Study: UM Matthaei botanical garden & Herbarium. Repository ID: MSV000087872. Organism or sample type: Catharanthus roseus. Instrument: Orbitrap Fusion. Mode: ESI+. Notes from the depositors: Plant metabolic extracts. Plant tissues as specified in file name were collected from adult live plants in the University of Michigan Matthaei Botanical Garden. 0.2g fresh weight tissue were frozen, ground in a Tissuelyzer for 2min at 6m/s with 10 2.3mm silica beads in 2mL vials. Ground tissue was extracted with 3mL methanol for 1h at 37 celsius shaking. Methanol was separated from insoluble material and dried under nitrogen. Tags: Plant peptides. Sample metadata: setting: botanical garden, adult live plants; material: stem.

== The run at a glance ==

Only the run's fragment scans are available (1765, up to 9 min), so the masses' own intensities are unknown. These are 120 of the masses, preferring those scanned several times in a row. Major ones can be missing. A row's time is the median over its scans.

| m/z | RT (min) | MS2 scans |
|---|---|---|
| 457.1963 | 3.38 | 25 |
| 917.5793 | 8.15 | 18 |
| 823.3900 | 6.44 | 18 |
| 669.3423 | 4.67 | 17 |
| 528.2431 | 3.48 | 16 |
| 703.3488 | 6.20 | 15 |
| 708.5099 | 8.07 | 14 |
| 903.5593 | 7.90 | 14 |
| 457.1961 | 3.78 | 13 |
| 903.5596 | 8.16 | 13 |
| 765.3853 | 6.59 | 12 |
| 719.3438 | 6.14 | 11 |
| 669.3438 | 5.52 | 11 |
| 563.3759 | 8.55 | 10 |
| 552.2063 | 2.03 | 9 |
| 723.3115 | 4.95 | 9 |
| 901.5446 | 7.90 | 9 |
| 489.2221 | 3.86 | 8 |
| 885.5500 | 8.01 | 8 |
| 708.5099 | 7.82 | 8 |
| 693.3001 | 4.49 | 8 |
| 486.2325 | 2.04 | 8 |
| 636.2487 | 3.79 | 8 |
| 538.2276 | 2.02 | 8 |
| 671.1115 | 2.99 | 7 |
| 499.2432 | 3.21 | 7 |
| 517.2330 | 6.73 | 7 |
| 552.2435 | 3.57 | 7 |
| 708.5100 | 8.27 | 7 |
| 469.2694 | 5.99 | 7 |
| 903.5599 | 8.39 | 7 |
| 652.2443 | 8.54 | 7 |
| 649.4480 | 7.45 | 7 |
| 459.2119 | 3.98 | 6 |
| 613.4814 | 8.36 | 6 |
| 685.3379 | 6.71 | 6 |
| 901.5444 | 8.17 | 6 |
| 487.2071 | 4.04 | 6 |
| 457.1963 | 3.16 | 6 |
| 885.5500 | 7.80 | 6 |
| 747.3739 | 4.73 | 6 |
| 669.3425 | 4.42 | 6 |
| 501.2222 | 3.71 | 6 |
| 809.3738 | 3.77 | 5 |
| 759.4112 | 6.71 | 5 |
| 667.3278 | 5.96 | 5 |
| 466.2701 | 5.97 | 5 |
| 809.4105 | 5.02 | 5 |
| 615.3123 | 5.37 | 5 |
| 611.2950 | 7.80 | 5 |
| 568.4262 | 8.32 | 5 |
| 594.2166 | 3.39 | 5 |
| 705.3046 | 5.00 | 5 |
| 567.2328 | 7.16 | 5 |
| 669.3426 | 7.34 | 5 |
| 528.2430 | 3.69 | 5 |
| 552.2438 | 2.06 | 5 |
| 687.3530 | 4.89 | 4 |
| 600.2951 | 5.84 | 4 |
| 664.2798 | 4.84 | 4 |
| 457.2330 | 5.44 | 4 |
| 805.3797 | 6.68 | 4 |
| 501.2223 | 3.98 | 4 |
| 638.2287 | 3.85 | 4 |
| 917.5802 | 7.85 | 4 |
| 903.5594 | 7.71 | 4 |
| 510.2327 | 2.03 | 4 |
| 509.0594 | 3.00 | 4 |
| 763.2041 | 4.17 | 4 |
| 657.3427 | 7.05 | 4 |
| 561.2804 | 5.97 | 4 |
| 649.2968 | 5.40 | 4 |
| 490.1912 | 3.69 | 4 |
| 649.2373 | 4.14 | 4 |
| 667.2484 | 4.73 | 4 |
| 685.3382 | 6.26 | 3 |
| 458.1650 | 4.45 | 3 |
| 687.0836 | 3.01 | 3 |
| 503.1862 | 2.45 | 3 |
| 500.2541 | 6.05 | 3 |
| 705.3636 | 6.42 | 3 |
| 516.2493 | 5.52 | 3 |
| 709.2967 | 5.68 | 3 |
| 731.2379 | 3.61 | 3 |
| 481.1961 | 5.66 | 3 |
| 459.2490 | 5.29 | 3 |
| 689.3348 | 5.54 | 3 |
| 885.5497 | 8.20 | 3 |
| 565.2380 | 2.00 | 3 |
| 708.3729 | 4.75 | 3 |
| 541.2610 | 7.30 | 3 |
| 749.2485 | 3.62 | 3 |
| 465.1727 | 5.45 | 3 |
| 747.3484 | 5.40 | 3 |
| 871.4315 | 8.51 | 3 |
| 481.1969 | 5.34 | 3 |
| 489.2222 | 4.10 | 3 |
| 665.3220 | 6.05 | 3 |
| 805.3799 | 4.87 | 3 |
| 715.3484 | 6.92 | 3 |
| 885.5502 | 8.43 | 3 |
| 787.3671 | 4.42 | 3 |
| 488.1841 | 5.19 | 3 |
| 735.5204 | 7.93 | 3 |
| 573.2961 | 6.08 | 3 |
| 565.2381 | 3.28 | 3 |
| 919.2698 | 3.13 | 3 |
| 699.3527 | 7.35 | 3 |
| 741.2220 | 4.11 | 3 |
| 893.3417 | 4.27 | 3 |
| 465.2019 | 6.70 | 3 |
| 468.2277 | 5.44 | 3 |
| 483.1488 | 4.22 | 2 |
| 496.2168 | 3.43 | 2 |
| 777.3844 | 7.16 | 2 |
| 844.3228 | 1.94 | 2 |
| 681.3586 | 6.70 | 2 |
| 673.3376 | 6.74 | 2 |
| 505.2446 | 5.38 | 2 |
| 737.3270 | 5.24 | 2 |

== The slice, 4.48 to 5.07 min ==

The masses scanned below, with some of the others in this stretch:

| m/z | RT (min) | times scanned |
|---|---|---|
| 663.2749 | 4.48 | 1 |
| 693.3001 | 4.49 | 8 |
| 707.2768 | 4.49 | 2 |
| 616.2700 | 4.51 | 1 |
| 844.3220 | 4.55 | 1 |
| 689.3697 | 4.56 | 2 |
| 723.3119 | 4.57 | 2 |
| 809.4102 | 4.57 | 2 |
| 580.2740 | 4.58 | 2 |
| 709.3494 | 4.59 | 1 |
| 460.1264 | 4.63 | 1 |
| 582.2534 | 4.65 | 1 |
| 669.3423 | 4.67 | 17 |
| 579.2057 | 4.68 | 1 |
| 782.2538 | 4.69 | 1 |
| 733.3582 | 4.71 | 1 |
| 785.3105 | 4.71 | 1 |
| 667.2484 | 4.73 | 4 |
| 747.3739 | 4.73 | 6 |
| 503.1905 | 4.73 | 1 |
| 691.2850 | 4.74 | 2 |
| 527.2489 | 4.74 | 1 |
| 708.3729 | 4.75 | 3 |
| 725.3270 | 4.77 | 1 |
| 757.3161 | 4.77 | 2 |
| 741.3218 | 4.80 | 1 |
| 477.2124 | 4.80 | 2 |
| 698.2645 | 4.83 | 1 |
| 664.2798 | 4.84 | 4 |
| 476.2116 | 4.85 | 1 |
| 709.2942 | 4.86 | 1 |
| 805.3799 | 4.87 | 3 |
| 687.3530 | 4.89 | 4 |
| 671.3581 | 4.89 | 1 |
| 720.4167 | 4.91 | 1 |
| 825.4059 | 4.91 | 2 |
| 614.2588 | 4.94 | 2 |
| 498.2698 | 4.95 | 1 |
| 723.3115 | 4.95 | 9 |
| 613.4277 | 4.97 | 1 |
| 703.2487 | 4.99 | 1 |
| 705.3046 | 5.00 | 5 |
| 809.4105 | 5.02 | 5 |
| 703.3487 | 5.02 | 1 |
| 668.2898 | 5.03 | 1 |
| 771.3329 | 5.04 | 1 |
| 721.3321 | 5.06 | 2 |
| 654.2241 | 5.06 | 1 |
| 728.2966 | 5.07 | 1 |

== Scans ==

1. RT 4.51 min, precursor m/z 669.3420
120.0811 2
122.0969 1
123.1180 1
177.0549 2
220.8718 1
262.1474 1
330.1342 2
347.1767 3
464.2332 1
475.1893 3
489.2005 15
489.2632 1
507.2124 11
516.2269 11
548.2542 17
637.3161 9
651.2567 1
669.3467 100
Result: Precursor loses CH4O to 637.3161. Ion formula probably C42H45N4O4+. A better scan would help confirm this. Estimated probability 0.72.
Structure candidates for C42H44N4O4 [M+H]+, most likely first:
  CCC12C=CCN3CCC4(C(=C(C(=O)OC)C1)Nc1ccc(C5CC67c8ccccc8NC68C=CC6(C=CCN5C67)CC8C(=O)OC)cc14)C32 (in silico): 10%
  other: 90%

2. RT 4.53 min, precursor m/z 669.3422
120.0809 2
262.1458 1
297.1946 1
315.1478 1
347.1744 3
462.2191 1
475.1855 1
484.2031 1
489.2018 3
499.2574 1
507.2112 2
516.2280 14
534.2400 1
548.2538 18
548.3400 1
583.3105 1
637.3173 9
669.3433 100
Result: Precursor loses CH4O to 637.3173. Ion C42H45N4O4+, likely [M+H]+ of C42H44N4O4; structure open. Estimated probability 0.71.
Structure candidates for C42H44N4O4 [M+H]+, most likely first:
  CCC12C=CCN3CCC4(C(=C(C(=O)OC)C1)Nc1ccc(C5CC67c8ccccc8NC68C=CC6(C=CCN5C67)CC8C(=O)OC)cc14)C32 (in silico): 16%
  other: 84%

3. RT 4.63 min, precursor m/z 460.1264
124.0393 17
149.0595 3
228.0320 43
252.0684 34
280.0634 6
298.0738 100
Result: Ion C19H26NO10S+, likely [M+H]+ of C19H25NO10S; structure open. Estimated probability 0.99. Class: Carboxylic acids and derivatives.
Structure candidates for C19H25NO10S [M+H]+, most likely first:
  C=CC1C(OC2OC(CO)C(O)C(O)C2O)OC=C2C(=O)N3C(CC21)SCC3C(=O)O (in silico): 22%
  other: 78%

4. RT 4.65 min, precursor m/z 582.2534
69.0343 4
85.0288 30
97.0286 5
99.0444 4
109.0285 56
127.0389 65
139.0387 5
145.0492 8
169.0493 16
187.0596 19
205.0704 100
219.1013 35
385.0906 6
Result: Ion C28H40NO12+, likely [M+NH4]+ of C28H36O12; structure open. Estimated probability 0.70.
Structure candidates for C28H36O12 [M+NH4]+, most likely first:
  CC(=O)OC1C(OCc2cc(=O)oc3c4c(c5c(c23)OC(C)(C)CC5)OC(C)C(C)C4O)OC(CO)C(O)C1O: 35%
  other: 65%

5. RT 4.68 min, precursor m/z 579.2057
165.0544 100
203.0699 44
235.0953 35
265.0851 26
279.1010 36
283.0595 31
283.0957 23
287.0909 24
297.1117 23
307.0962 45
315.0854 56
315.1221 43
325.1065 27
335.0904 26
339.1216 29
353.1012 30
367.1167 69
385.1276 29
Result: Ion formula probably C26H36NaO13+. Another ion of the same compound would help confirm this. Estimated probability 0.73.

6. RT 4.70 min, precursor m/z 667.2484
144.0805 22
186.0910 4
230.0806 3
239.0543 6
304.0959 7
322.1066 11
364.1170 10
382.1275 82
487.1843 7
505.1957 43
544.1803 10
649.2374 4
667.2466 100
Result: Precursor loses C6H10O5 to 505.1957. Ion formula probably C34H39N2O12+. Estimated probability 0.68.

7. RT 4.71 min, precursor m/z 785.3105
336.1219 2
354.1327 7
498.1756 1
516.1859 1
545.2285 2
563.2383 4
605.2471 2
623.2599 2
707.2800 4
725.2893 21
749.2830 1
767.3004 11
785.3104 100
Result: Precursor loses H2O to 767.3004, C2H4O2 to 725.2893, C6H10O5 to 623.2599. No confident formula. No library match.

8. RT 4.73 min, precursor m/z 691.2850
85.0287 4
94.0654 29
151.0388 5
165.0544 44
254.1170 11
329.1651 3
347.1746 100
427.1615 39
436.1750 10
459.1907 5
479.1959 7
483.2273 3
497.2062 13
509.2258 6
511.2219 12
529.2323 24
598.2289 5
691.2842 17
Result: Precursor loses C6H10O5 to 529.2323, C6H12O6 to 511.2219. By mass alone: 94.0654 C6H8N+. No confident formula. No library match.

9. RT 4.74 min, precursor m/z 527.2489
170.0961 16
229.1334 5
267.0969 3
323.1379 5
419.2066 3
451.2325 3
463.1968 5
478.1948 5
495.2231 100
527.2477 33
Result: Precursor loses CH4O to 495.2231. Ion formula C26H39O11+; adduct and structure open. A better scan would help confirm this. Estimated probability 0.96.
Structure candidates for C26H38O11 [M+H]+, most likely first:
  CC1=C(CCC(C)O)C(C)(C)CC(OC2OC(COC(=O)c3cc(O)c(O)c(O)c3)C(O)C(O)C2O)C1: 12%
  CC(CCC1C(C)CC(=O)CC1(C)C)OC1OC(COC(=O)c2cc(O)c(O)c(O)c2)C(O)C(O)C1O (in silico): 6%
  other: 82%

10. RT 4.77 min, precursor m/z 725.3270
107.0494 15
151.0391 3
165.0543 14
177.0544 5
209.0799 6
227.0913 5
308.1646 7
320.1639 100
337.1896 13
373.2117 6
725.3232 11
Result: Ion formula probably C38H49N2O12+. Another ion of the same compound would help confirm this. Estimated probability 0.68.

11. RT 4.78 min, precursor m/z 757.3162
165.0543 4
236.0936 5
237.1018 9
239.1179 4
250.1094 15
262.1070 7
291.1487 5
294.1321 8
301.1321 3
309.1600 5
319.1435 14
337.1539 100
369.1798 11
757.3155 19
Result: Tentative formulas, best first: C38H49N2O14+, score 0.13. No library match.

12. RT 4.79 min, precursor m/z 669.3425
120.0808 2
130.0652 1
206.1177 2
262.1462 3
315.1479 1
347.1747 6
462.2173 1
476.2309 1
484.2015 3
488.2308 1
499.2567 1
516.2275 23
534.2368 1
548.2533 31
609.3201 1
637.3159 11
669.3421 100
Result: Precursor loses CH4O to 637.3159. Ion C42H45N4O4+, likely [M+H]+ of C42H44N4O4; structure open. Estimated probability 0.72.
Structure candidates for C42H44N4O4 [M+H]+, most likely first:
  CCC12C=CCN3CCC4(C(=C(C(=O)OC)C1)Nc1ccc(C5CC67c8ccccc8NC68C=CC6(C=CCN5C67)CC8C(=O)OC)cc14)C32 (in silico): 16%
  other: 84%

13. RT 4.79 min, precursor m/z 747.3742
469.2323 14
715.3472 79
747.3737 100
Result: Precursor loses CH4O to 715.3472. Ion formula probably C44H51N4O7+. Estimated probability 0.67.
Structure candidates for C44H50N4O7 [M+H]+, most likely first:
  CCC12C=CCN3CCC4(C(=C(C(=O)OC)C1)Nc1cc(OC)c(C5C6OC6C6(CC)CC(C(=O)OC)=C7Nc8cc(OC)ccc8C78CCN5C86)cc14)C32: 13%
  CCC12C=CC(C34CN5CCC67C(=C(C(=O)OC)CC(CC)(C56)C3O4)Nc3cc(OC)ccc37)N3CCC4(C(=C(C(=O)OC)C1)Nc1cc(OC)ccc14)C32: 4%
  COC(=O)C1=C2Nc3ccccc3C23CCN2C(O)C4(CC5CC67CCC(=O)OC6CCN6CCC8(c9cccc(OC)c9N(C4)C58)C67)C4OCCC4(C1)C23 (in silico): 3%
  COC(=O)C1=C2Nc3ccc(O)cc3C23CCN2CC4(CC5CC67CC(=O)CC6CCN6CCC8(c9cccc(OC)c9N(C4)C58O)C67)C4OCCC4(C1)C23 (in silico): 3%
  other: 77%

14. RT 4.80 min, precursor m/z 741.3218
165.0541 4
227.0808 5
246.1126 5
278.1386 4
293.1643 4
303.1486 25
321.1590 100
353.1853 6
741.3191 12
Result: Tentative formulas, best first: C38H49N2O13+, score 0.23. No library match.

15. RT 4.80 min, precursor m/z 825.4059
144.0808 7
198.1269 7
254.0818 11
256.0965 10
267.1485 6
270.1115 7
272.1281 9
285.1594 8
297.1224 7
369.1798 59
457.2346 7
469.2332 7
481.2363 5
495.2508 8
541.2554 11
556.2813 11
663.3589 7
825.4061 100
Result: Ion C46H57N4O10+, likely [M+H]+ of C46H56N4O10; structure open. Estimated probability 0.84.

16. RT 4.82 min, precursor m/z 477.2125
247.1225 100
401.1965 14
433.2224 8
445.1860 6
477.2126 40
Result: Ion formula C25H33O9+; adduct and structure open. A better scan would help confirm this. Much of the strong signal is not assigned to this ion.

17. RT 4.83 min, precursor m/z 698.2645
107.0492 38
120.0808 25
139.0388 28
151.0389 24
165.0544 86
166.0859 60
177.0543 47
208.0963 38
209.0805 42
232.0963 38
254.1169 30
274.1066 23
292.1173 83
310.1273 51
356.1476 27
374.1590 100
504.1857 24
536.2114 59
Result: Precursor loses C6H10O5 to 536.2114, C12H20O10 to 374.1590. Ion C32H44NO16+, likely [M+H]+ of C32H43NO16; structure open. Estimated probability 0.79.

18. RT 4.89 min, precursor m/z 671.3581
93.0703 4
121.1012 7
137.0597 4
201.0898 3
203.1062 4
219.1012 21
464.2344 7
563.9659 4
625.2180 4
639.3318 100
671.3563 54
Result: Precursor loses CH4O to 639.3318. By mass alone: 121.1012 C9H13+. No confident formula. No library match.

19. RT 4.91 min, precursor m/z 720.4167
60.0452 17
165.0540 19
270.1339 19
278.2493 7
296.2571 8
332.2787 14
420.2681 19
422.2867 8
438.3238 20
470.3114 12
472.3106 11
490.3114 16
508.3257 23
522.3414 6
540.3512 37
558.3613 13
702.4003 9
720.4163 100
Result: By mass alone: 60.0452 C2H6NO+. No confident formula. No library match.

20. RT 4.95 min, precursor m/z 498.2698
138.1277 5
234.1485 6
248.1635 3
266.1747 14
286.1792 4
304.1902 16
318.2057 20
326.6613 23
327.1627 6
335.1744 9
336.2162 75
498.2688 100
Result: Ion C25H40NO9+, likely [M+H]+ of C25H39NO9; structure open. Estimated probability 0.91.
Structure candidates for C25H39NO9 [M+H]+, most likely first:
  C=CC1C(OC2OC(CO)C(O)C(O)C2O)OC=C(C(=O)OC)C1CC1NCCC2CCCCC21 (in silico): 18%
  other: 82%

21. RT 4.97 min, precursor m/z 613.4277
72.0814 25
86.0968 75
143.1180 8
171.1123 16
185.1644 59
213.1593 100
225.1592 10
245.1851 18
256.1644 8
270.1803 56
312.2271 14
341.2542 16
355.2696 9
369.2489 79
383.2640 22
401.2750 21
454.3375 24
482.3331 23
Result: By mass alone: 86.0968 C5H12N+, 72.0814 C4H10N+. Commonly read as 86.0968 (leucine or isoleucine immonium), though other structures fit. No confident formula. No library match.

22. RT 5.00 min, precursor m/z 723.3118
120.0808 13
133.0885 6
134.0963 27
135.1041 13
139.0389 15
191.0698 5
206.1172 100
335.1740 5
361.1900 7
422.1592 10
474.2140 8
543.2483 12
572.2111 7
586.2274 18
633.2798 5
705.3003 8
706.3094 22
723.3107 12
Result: Precursor loses C6H12O6 to 543.2483. By mass alone: 134.0963 C9H12N+, 120.0808 C8H10N+. Tentative formulas, best first: C38H47N2O12+, score 0.27. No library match.

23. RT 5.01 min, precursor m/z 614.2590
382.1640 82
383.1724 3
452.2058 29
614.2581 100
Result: Precursor loses C6H10O5 to 452.2058. Tentative formulas, best first: C32H40NO11+, score 0.53. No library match.

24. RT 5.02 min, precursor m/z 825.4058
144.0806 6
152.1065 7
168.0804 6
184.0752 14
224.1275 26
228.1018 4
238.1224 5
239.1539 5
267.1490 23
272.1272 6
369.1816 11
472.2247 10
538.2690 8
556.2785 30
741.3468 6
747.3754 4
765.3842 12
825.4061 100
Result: Precursor loses C2H4O2 to 765.3842. By mass alone: 144.0806 C10H10N+. No confident formula. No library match.

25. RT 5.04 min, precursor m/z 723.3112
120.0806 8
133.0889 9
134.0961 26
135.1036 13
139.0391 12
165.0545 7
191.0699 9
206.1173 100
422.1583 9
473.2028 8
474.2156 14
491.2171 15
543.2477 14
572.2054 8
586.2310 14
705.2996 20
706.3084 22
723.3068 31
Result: Precursor loses H2O to 705.2996, C6H12O6 to 543.2477. By mass alone: 139.0391 C7H7O3+, 134.0961 C9H12N+, 120.0806 C8H10N+. Tentative formulas, best first: C36H48N2NaO12+, score 0.18; C38H47N2O12+, score 0.10. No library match.

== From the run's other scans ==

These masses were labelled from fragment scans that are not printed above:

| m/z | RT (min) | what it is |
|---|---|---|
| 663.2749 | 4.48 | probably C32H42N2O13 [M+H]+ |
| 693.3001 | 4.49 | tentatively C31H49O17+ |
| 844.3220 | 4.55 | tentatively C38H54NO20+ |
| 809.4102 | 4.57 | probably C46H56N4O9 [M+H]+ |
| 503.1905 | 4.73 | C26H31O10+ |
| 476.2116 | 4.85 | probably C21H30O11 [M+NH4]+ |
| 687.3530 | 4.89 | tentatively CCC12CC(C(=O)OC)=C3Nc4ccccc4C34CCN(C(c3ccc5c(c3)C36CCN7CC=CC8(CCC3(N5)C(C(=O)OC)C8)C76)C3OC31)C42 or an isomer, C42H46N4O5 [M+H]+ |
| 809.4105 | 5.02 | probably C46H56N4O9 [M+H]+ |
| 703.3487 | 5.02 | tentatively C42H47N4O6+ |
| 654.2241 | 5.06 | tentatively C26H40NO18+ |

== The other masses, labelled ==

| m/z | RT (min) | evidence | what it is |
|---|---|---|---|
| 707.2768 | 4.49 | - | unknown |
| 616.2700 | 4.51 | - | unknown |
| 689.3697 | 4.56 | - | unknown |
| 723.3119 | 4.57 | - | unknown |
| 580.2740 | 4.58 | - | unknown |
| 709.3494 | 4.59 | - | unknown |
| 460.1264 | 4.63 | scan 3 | probably C19H25NO10S [M+H]+ |
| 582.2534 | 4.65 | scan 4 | probably C28H36O12 [M+NH4]+ |
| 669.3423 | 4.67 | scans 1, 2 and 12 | probably C42H44N4O4 [M+H]+ |
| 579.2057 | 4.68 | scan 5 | tentatively C26H36NaO13+ |
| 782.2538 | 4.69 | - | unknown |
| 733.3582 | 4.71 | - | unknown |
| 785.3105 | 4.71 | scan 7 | unknown |
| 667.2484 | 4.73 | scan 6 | tentatively C34H39N2O12+ |
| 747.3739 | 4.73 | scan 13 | tentatively C44H51N4O7+ |
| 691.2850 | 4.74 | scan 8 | unknown |
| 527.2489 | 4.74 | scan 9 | probably C26H39O11+ |
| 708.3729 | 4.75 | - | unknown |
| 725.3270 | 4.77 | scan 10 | tentatively C38H49N2O12+ |
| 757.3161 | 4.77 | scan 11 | unknown |
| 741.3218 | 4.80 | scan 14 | unknown |
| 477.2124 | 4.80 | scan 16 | probably C25H33O9+ (the spectrum may be mixed) |
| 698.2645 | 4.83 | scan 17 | probably C32H43NO16 [M+H]+ |
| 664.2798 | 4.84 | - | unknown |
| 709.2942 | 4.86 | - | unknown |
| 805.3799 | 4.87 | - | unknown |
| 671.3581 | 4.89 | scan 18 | unknown |
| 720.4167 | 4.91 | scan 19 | unknown |
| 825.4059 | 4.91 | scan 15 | probably C46H56N4O10 [M+H]+ |
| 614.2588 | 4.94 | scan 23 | unknown |
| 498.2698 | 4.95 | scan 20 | probably C25H39NO9 [M+H]+ |
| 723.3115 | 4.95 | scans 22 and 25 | unknown |
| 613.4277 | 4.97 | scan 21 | unknown |
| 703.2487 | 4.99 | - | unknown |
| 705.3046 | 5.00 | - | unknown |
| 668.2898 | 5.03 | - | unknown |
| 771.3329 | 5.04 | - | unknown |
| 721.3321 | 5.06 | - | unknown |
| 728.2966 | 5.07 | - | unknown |